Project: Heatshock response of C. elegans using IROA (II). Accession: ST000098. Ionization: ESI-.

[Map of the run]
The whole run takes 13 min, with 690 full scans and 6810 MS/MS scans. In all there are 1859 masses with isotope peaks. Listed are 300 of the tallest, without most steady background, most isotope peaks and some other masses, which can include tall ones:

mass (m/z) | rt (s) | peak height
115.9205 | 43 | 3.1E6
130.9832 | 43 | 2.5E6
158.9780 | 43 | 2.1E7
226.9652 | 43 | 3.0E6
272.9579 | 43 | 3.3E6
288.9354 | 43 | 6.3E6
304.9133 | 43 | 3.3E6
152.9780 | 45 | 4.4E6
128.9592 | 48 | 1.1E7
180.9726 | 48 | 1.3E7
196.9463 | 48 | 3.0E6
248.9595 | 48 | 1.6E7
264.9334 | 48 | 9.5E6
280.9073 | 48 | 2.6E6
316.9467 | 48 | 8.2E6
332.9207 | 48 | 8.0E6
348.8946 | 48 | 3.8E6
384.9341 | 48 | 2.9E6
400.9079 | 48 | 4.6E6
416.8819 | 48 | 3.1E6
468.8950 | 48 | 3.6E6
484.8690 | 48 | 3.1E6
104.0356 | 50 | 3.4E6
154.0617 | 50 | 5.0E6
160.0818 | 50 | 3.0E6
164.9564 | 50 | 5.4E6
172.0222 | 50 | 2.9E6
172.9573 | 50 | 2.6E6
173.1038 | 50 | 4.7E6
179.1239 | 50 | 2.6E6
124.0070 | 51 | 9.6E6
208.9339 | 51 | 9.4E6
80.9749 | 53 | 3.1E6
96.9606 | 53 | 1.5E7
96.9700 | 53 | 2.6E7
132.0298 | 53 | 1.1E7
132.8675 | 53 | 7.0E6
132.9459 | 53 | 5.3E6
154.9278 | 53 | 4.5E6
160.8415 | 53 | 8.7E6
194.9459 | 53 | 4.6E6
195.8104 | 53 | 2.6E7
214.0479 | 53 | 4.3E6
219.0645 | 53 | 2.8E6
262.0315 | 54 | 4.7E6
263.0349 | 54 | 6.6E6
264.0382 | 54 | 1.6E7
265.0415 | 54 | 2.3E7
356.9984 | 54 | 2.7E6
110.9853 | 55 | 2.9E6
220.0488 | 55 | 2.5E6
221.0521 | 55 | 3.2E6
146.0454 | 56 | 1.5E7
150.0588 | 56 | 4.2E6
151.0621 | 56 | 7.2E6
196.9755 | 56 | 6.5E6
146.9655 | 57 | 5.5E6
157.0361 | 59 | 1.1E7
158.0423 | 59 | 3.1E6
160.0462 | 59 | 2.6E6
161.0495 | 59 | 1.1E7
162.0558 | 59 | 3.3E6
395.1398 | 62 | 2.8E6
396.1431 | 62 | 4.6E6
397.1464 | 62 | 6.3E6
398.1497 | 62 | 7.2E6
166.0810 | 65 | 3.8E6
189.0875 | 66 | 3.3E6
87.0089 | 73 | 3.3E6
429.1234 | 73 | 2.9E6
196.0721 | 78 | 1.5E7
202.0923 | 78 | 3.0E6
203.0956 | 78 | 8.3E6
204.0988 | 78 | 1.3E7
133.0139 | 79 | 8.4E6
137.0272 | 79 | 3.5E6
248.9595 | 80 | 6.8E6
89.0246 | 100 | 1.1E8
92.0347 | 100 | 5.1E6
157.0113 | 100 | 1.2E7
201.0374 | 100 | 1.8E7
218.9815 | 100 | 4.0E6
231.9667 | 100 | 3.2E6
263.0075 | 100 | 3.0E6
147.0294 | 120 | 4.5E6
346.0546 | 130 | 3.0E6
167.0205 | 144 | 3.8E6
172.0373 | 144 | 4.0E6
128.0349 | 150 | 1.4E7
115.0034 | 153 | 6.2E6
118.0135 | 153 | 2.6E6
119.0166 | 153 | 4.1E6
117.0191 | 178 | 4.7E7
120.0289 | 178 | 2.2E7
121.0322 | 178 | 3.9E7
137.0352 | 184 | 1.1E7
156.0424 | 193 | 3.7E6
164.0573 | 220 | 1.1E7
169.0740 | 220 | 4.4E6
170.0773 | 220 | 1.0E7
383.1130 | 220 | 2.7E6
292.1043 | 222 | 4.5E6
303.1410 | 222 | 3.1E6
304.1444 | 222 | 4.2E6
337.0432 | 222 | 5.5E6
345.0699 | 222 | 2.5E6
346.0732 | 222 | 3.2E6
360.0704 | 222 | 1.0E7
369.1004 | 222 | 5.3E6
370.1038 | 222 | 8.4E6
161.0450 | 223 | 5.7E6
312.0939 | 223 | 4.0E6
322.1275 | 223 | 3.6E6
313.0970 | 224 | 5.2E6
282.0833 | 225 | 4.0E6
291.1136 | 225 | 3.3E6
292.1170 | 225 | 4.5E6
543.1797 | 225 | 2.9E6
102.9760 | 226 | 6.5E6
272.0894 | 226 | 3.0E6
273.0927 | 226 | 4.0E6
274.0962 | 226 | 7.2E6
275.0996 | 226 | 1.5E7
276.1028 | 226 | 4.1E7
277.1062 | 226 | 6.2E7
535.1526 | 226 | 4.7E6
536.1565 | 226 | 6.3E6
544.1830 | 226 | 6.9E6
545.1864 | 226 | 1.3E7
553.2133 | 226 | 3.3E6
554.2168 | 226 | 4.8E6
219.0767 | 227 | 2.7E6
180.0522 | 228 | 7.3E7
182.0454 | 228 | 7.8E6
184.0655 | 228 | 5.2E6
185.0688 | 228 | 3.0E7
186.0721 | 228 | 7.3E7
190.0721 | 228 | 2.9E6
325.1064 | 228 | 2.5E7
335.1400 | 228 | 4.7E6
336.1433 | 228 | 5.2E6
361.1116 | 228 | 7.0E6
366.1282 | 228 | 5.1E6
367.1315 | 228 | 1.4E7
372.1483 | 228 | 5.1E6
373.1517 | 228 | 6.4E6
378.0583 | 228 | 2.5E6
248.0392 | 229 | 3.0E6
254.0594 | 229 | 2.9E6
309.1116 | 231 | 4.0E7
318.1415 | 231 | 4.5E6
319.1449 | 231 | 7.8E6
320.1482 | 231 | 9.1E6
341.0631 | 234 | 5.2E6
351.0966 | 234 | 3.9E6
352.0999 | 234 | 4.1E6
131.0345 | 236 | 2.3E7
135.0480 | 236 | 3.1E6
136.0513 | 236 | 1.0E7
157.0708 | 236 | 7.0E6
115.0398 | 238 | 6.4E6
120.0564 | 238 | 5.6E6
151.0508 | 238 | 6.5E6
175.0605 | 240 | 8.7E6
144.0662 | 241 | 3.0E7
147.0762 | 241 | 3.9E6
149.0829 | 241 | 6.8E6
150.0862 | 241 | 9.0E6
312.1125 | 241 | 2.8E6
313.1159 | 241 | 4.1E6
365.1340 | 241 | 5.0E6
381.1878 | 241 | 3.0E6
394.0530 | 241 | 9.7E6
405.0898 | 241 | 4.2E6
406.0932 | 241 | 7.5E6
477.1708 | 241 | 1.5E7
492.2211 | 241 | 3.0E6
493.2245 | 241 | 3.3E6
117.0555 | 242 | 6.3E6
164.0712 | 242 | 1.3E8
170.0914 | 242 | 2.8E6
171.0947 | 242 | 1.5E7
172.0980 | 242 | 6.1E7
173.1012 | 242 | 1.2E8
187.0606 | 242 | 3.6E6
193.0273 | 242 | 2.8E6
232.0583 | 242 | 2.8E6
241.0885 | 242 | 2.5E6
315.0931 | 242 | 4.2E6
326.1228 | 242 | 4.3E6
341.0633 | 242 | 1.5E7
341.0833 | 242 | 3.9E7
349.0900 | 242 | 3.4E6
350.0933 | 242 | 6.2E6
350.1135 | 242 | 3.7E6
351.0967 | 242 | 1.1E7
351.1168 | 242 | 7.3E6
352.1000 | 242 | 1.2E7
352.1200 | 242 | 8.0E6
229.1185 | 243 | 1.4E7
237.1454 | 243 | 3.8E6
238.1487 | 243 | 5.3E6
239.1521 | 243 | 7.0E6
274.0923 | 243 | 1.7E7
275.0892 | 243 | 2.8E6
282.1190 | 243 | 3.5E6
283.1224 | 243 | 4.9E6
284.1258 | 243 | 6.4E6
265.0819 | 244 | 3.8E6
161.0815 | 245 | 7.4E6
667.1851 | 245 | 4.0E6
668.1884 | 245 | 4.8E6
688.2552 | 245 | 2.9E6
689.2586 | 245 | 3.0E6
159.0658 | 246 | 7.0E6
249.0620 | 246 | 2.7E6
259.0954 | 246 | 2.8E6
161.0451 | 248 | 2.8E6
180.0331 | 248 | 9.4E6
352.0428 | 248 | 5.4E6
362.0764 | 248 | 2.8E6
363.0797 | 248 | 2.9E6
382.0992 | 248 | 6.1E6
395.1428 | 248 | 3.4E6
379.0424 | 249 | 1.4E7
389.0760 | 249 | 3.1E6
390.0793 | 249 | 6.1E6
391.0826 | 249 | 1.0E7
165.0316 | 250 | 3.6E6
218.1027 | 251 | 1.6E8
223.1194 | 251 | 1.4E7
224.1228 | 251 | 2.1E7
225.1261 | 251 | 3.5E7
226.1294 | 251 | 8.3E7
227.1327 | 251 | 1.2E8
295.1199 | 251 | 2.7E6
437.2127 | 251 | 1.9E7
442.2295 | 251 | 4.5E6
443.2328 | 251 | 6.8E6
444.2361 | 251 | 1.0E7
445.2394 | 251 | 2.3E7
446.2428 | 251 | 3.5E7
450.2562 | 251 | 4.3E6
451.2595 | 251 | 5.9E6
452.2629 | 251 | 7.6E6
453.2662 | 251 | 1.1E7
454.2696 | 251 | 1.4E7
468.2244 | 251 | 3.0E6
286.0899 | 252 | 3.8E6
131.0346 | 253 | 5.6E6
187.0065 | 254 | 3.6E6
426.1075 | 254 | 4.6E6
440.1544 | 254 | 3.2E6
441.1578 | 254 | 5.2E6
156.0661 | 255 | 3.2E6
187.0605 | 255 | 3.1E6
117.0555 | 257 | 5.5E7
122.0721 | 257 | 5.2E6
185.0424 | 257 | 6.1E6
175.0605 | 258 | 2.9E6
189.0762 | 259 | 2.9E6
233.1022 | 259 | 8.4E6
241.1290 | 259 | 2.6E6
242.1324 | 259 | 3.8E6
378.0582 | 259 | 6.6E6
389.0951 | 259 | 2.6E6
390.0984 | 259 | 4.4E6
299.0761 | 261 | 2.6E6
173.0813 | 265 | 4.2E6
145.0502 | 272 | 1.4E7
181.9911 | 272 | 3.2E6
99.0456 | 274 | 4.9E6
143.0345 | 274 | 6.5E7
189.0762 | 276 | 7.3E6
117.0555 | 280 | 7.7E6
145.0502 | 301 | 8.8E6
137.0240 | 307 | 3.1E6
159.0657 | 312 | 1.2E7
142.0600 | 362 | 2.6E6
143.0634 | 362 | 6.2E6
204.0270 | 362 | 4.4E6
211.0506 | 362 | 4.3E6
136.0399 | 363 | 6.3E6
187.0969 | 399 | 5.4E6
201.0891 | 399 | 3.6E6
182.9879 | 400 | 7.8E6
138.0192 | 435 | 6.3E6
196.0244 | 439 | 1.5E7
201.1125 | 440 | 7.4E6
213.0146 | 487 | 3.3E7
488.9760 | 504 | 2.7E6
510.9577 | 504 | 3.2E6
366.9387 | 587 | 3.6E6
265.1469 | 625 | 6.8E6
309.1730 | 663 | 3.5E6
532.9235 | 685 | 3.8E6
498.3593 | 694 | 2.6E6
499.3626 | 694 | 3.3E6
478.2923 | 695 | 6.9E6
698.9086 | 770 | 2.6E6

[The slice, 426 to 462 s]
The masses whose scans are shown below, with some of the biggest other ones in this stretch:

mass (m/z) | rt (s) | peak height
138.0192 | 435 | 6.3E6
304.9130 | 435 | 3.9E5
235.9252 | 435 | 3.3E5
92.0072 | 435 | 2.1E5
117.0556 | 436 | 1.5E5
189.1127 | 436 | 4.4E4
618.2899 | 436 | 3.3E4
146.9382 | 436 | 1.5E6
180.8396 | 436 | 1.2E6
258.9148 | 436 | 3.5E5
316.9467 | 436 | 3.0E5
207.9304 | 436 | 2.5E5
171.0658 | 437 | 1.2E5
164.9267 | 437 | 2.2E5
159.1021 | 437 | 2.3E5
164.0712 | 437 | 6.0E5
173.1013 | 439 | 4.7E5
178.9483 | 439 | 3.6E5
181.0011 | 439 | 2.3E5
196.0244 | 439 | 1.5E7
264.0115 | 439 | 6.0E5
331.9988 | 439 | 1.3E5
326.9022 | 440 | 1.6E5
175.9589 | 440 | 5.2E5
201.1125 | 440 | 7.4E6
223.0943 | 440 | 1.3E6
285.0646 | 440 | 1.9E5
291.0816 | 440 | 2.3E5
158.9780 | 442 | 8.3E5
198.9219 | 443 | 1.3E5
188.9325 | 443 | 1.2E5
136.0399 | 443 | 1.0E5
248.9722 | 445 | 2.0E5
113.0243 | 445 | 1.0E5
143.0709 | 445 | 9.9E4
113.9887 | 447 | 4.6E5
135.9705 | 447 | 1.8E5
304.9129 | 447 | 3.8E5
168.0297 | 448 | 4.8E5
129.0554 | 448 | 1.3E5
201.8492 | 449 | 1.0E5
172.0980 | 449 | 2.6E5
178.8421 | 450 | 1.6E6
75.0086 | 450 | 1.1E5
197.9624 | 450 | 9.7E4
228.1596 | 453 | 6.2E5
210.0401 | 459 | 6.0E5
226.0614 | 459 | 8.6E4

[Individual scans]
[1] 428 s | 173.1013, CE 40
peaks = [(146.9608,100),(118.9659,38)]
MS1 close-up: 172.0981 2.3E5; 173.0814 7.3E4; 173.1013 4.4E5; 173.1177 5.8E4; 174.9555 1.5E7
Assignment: Likely inorganic or metal-containing ion. Estimated probability 0.80.

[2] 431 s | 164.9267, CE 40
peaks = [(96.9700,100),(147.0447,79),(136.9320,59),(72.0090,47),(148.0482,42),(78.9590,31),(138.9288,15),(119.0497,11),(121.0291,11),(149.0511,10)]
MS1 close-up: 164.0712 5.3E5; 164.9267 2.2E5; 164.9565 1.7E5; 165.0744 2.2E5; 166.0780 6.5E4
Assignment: Neutral losses: CO to 136.9320. The spectrum may be mixed.

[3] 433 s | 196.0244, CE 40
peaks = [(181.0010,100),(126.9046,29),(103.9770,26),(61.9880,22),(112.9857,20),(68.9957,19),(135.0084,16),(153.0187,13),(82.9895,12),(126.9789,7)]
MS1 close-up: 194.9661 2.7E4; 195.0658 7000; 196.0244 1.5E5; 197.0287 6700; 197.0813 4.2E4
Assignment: Ion formula C8H6NO5-; adduct and structure open. Estimated probability 0.99.
Peaks: 153.0187 C7H5O4- loss of HNCO

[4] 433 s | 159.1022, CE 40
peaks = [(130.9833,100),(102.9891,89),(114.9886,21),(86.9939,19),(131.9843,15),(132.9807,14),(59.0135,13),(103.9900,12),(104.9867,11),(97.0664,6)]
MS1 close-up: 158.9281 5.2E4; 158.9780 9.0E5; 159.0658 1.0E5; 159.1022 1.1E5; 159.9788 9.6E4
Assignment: Best ion formula, uncertain: C8H15O3-. Much of the strong signal is not assigned to this ion. The spectrum may be mixed.

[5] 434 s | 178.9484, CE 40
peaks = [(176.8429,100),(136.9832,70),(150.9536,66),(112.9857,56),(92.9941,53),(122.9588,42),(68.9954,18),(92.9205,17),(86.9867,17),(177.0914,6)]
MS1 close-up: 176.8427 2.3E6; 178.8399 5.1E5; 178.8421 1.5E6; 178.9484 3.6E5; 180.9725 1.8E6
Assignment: Likely inorganic or metal-containing ion. Estimated probability 0.80. The spectrum may be mixed.

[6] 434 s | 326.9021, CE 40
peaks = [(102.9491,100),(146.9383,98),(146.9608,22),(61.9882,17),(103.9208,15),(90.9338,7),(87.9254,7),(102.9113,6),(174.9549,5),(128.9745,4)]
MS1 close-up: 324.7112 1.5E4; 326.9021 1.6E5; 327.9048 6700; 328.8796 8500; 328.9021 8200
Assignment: Likely inorganic or metal-containing ion. Estimated probability 0.80.

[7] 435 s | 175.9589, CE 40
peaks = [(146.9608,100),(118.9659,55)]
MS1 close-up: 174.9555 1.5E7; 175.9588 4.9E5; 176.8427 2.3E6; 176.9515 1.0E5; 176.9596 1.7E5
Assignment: Likely inorganic or metal-containing ion. Estimated probability 0.80.

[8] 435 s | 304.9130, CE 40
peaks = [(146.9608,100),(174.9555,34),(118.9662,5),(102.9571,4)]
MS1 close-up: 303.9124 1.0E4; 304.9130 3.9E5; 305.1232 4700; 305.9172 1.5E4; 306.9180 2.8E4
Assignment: Likely inorganic or metal-containing ion. Estimated probability 0.80.

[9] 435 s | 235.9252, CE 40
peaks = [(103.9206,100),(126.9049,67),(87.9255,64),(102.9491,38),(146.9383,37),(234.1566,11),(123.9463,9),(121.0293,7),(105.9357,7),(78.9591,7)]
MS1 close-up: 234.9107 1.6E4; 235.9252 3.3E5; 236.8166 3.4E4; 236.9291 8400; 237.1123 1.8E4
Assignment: Likely inorganic or metal-containing ion. Estimated probability 0.80.

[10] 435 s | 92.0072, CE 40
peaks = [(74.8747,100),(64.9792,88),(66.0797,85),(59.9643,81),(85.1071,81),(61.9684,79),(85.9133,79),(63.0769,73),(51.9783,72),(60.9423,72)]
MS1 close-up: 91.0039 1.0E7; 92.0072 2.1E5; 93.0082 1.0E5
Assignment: Likely inorganic or metal-containing ion. Estimated probability 0.65.

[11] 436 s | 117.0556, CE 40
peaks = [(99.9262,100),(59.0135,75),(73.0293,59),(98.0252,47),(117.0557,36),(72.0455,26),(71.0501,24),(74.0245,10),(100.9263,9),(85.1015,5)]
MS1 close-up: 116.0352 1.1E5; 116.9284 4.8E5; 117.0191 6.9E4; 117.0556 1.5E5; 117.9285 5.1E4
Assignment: Ion formula C5H9O3-; adduct and structure open. The spectrum may be mixed.

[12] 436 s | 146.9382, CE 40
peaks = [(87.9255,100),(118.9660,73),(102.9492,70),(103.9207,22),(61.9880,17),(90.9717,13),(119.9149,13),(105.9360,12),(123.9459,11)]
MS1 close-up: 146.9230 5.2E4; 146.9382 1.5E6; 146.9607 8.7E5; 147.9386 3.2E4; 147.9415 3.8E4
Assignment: Likely inorganic or metal-containing ion. Estimated probability 0.80.

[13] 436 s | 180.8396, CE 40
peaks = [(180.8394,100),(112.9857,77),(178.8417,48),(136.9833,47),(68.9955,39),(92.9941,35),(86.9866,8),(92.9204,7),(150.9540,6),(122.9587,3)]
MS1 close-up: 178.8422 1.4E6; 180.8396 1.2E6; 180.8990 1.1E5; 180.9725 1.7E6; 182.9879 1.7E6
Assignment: Likely inorganic or metal-containing ion. Estimated probability 0.80. The spectrum may be mixed.

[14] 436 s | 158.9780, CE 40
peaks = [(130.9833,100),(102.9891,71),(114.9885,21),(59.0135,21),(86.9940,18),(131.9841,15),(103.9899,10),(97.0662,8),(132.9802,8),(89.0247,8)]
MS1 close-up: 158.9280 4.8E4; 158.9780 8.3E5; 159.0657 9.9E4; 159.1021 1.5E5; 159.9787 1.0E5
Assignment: Neutral losses: CO to 130.9833, CO2 to 114.9885.

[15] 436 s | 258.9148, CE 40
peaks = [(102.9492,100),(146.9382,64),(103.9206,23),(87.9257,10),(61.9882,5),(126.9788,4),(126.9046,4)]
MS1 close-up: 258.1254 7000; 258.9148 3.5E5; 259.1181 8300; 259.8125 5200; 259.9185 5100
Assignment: Likely inorganic or metal-containing ion. Estimated probability 0.80.

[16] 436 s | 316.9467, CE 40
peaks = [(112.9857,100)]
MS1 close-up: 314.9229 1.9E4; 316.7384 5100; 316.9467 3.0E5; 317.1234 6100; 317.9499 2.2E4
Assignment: Likely inorganic or metal-containing ion. A better scan would help confirm this. Estimated probability 0.78.

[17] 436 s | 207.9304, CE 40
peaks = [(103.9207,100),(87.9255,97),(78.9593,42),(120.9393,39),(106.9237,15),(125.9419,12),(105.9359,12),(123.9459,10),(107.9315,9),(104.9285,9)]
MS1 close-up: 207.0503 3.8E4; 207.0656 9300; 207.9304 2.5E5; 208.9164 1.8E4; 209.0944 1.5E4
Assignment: Likely inorganic or metal-containing ion. Estimated probability 0.80.

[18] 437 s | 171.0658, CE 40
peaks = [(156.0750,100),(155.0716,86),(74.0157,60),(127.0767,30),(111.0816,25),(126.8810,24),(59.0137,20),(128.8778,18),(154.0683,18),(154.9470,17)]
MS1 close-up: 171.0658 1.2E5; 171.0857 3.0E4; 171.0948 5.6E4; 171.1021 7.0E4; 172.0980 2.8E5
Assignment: Best ion formula, uncertain: C8H11O4-. The spectrum may be mixed.

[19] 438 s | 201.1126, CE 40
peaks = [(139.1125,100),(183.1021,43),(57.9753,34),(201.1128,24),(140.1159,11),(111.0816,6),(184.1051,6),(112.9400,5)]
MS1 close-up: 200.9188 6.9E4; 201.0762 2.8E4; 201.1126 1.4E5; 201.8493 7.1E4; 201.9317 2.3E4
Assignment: Likely Sebacic acid, O=C(O)CCCCCCCCC(=O)O (C10H18O4, [M-H]-). Estimated probability 0.80. Likely class: Fatty Acyls. The spectrum may be mixed.
Peaks: 111.0816 C7H11O- loss of C3H6O3 | 139.1125 C9H15O- loss of CH2O3 | 183.1021 C10H15O3- loss of H2O | 201.1128 precursor
Possible structures for C10H18O4 [M-H]- (probability): Sebacic acid, O=C(O)CCCCCCCCC(=O)O, p=0.80 | not listed, p=0.20

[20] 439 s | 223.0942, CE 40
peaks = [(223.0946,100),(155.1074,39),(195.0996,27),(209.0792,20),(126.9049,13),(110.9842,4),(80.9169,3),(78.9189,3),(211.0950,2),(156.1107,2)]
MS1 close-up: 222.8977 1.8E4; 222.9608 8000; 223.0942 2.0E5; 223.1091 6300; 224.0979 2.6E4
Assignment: Elutes with scan 19, and together they fit one molecule, C10H18O4, as [M-H]- there and [M+Na-2H]- here. That would make the ion C10H16NaO4-.
Peaks: 155.1074 C9H15O2- loss of CHNaO2 | 195.0996 C9H16NaO3- loss of CO | 209.0792 C9H14NaO4- loss of CH2 | 223.0946 precursor

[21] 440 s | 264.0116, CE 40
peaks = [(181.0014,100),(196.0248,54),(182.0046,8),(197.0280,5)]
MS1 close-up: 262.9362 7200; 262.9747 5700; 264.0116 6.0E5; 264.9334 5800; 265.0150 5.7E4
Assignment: C9H7NNaO7-; most likely C8H7NO5 as [M-H+HCOONa]-. No structure assigned. Another ion of the same compound would help confirm this. Estimated probability 0.88.
Peaks: 196.0248 C8H6NO5- loss of CHNaO2

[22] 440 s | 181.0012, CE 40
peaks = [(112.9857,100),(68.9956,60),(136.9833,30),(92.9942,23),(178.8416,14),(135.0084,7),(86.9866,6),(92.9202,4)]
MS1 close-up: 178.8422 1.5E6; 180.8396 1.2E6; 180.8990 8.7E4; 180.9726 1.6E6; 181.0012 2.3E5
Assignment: Appears at about the same time as scan 21, whose fragments include this mass, so it may be a piece formed before the scan. Without that clue: Likely inorganic or metal-containing ion. Estimated probability 0.80. The spectrum may be mixed.

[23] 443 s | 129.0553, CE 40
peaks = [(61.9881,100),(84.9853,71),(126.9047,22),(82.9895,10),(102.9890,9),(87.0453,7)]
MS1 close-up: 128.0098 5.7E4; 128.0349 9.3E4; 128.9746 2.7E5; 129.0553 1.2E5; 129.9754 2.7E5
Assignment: Ion formula C6H9O3-; adduct and structure open. Much of the strong signal is not assigned to this ion. The spectrum may be mixed.

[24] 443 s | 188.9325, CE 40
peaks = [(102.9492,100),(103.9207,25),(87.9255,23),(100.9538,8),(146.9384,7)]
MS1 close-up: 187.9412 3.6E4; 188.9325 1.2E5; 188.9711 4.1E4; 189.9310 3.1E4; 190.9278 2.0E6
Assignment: Likely inorganic or metal-containing ion. Estimated probability 0.80.

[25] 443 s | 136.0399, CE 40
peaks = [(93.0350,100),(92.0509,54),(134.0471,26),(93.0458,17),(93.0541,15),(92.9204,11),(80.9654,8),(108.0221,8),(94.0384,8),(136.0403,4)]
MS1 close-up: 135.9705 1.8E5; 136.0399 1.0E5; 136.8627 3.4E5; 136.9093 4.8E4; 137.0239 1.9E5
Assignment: Neutral losses: HNCO to 93.0350, CO2 to 92.0509. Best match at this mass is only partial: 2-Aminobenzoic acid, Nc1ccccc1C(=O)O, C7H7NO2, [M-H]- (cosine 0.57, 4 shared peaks). The spectrum may be mixed.

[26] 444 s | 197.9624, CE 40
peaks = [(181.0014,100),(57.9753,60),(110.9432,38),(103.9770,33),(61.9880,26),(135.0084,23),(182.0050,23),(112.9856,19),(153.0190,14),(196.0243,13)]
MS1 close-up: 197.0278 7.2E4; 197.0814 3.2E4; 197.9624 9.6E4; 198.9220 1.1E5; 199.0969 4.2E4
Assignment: Likely inorganic or metal-containing ion. Estimated probability 0.80.

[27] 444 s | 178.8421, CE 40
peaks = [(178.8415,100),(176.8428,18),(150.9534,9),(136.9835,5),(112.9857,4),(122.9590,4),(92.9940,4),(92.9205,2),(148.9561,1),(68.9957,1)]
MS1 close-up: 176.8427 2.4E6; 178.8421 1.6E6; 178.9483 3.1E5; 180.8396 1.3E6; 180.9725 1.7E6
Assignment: Likely inorganic or metal-containing ion. Estimated probability 0.80.

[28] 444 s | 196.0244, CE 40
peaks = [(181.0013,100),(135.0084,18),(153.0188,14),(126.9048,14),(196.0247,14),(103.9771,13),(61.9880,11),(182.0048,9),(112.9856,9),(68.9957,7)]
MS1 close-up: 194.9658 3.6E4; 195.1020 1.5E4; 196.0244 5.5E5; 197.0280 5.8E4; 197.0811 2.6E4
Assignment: Appears at about the same time as scan 21, and together they fit one molecule, C8H7NO5, as [M-H+HCOONa]- there and [M-H]- here. That would make the ion C8H6NO5-.
Peaks: 153.0188 C7H5O4- loss of HNCO | 196.0247 precursor

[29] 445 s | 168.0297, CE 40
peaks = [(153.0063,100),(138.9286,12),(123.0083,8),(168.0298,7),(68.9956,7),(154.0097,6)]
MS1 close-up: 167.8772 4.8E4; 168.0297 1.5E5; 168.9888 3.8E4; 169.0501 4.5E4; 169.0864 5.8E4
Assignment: Ranked ion formulas (unconfirmed): C7H6NO4- 0.94.

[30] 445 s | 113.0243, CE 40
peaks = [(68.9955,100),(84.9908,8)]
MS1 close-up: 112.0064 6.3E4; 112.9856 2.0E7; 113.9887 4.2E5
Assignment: Best ion formula, uncertain: C5H5O3-. Much of the strong signal is not assigned to this ion. The spectrum may be mixed.

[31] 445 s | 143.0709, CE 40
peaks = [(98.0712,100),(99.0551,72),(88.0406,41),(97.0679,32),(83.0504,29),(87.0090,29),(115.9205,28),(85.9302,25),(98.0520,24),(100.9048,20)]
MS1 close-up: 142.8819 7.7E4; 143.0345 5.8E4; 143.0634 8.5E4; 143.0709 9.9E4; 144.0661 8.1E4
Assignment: Ion formula C7H11O3-; adduct and structure open. Much of the strong signal is not assigned to this ion. The spectrum may be mixed.

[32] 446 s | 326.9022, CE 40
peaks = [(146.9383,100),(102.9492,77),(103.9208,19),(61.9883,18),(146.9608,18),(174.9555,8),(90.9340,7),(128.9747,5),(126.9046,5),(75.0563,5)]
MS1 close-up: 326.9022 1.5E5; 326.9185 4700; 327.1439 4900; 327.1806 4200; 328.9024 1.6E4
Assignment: Likely inorganic or metal-containing ion. Estimated probability 0.80.

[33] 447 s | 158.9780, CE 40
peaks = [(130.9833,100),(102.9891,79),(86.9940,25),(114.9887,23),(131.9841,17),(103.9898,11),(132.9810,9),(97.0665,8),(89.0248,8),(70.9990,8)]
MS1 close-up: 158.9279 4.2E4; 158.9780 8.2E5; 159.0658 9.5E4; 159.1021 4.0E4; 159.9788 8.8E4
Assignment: Neutral losses: CO to 130.9833, CO2 to 114.9887.

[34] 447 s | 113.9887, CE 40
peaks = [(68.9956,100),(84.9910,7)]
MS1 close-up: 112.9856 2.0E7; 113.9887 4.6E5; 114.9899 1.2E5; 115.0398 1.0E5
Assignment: Likely Trifluoroacetic acid, O=C(O)C(F)(F)F (C2HF3O2, [M-H]-). The selected precursor is its M+1 isotope peak. Estimated probability 0.76.

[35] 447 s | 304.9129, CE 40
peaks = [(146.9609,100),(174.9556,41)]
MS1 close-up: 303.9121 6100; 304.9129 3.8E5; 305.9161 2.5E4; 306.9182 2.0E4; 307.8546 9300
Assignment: Likely inorganic or metal-containing ion. Estimated probability 0.80.

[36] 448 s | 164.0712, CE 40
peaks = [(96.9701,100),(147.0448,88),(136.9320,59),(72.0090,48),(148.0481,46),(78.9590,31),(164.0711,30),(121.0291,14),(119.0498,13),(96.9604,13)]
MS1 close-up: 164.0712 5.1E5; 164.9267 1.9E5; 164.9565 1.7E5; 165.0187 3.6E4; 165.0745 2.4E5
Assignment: Neutral losses: NH3 to 147.0448, CH3NO to 119.0498.

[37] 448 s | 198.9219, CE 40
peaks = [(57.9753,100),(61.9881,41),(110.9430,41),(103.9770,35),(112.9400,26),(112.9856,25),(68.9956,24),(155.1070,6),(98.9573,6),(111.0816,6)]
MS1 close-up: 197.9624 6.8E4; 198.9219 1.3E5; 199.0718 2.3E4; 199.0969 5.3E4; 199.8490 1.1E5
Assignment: Likely inorganic or metal-containing ion. Estimated probability 0.80.

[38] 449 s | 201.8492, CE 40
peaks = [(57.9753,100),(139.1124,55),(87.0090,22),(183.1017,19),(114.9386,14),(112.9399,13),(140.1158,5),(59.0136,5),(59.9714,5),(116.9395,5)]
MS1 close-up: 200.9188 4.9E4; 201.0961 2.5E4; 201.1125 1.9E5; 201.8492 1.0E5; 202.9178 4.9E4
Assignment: Likely inorganic or metal-containing ion. Estimated probability 0.80. The spectrum may be mixed.

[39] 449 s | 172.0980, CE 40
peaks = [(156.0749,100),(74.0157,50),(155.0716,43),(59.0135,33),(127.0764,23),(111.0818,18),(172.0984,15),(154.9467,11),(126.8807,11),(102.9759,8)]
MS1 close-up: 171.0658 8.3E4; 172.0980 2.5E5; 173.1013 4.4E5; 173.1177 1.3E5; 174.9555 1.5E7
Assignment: Neutral losses: NH3 to 155.0716, CH3NO to 127.0764.

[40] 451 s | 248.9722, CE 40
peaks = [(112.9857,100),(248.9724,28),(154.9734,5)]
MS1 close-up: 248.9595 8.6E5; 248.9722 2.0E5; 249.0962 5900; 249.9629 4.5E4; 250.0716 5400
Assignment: Likely inorganic or metal-containing ion. A better scan would help confirm this. Estimated probability 0.78. The spectrum may be mixed.

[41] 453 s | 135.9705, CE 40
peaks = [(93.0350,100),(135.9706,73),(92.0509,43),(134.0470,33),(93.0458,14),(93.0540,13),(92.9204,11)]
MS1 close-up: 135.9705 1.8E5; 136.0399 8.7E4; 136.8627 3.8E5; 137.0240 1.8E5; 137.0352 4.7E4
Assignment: C2H2NO4S-; most likely C2H3NO4S as [M-H]-. No structure assigned.

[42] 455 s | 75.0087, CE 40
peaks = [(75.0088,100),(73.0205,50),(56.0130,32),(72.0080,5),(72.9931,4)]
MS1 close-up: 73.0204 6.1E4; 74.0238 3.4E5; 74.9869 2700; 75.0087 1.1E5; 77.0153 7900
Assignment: Best ion formula, uncertain: C2H3O3-.

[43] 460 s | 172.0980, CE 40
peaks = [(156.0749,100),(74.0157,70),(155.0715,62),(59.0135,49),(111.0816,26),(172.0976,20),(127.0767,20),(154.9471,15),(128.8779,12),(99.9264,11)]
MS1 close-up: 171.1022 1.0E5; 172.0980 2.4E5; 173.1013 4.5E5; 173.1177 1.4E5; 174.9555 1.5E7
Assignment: Neutral losses: NH3 to 155.0715, CH3NO to 127.0767.

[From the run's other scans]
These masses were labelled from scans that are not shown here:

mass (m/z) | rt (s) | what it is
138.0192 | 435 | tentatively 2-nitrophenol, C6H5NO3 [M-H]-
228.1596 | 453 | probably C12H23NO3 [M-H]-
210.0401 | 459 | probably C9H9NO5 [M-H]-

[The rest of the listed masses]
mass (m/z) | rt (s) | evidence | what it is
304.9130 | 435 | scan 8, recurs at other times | probably an inorganic or metal-containing ion (perhaps background, or a peak's tail)
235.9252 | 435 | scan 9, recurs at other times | probably an inorganic or metal-containing ion (perhaps background, or a peak's tail)
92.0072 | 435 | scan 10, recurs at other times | probably an inorganic or metal-containing ion (perhaps background, or a peak's tail)
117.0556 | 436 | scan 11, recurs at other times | probably C5H9O3- (the spectrum may be mixed) (perhaps background, or a peak's tail)
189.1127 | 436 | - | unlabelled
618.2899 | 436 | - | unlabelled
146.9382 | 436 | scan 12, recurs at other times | probably an inorganic or metal-containing ion (perhaps background, or a peak's tail)
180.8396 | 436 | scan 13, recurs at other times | probably an inorganic or metal-containing ion (perhaps background, or a peak's tail)
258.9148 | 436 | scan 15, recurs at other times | probably an inorganic or metal-containing ion (perhaps background, or a peak's tail)
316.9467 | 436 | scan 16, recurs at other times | probably an inorganic or metal-containing ion (perhaps background, or a peak's tail)
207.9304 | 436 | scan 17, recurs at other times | probably an inorganic or metal-containing ion (perhaps background, or a peak's tail)
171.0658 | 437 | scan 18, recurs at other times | tentatively C8H11O4- (the spectrum may be mixed) (perhaps background, or a peak's tail)
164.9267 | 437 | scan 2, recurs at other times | unlabelled (perhaps background, or a peak's tail)
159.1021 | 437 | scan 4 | tentatively C8H15O3- (the spectrum may be mixed)
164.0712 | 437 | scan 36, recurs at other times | unlabelled (perhaps background, or a peak's tail)
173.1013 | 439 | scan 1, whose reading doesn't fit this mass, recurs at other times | unlabelled (perhaps background, or a peak's tail)
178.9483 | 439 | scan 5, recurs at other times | probably an inorganic or metal-containing ion (perhaps background, or a peak's tail)
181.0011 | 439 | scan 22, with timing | probably an in-source fragment of the molecule that gives 264.0115 (C8H7NO5)
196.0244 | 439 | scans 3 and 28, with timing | probably [M-H]- of the molecule that gives 264.0115 (C8H7NO5)
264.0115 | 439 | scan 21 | probably C8H7NO5 [M-H+HCOONa]-
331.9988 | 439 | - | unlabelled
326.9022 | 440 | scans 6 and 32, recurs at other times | probably an inorganic or metal-containing ion (perhaps background, or a peak's tail)
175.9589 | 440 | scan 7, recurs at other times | probably an inorganic or metal-containing ion (perhaps background, or a peak's tail)
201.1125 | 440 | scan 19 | likely Sebacic acid, C10H18O4 [M-H]- (the spectrum may be mixed)
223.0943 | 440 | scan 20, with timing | probably [M+Na-2H]- of the molecule that gives 201.1125 (likely Sebacic acid)
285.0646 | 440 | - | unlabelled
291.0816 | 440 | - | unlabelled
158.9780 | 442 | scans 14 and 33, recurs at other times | unlabelled (perhaps background, or a peak's tail)
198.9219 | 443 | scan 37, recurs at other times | probably an inorganic or metal-containing ion (perhaps background, or a peak's tail)
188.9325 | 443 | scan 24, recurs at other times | probably an inorganic or metal-containing ion (perhaps background, or a peak's tail)
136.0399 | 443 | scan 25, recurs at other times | unlabelled (perhaps background, or a peak's tail)
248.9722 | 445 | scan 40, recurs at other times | probably an inorganic or metal-containing ion (perhaps background, or a peak's tail)
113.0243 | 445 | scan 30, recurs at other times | tentatively C5H5O3- (the spectrum may be mixed) (perhaps background, or a peak's tail)
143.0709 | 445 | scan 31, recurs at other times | probably C7H11O3- (the spectrum may be mixed) (perhaps background, or a peak's tail)
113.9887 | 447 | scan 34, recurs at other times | perhaps an isotope peak of C2F3O2- (perhaps background, or a peak's tail)
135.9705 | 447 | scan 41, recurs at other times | probably C2H3NO4S [M-H]- (perhaps background, or a peak's tail)
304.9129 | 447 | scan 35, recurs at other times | probably an inorganic or metal-containing ion (perhaps background, or a peak's tail)
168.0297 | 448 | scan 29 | unlabelled
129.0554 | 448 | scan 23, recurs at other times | probably C6H9O3- (the spectrum may be mixed) (perhaps background, or a peak's tail)
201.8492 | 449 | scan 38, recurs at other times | probably an inorganic or metal-containing ion (perhaps background, or a peak's tail)
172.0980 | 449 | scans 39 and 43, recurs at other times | unlabelled (perhaps background, or a peak's tail)
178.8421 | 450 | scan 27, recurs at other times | probably an inorganic or metal-containing ion (perhaps background, or a peak's tail)
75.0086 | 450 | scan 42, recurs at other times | tentatively C2H3O3- (perhaps background, or a peak's tail)
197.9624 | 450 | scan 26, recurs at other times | probably an inorganic or metal-containing ion (perhaps background, or a peak's tail)
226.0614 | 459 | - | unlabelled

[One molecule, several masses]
- At 439 s, 3 masses probably come from one molecule, C8H7NO5: 264.0115 [M-H+HCOONa]-, 196.0244 [M-H]- and 181.0011 fragment.
- At 440 s, 2 masses probably come from one molecule, likely Sebacic acid (C10H18O4): 201.1125 [M-H]- and 223.0943 [M+Na-2H]-.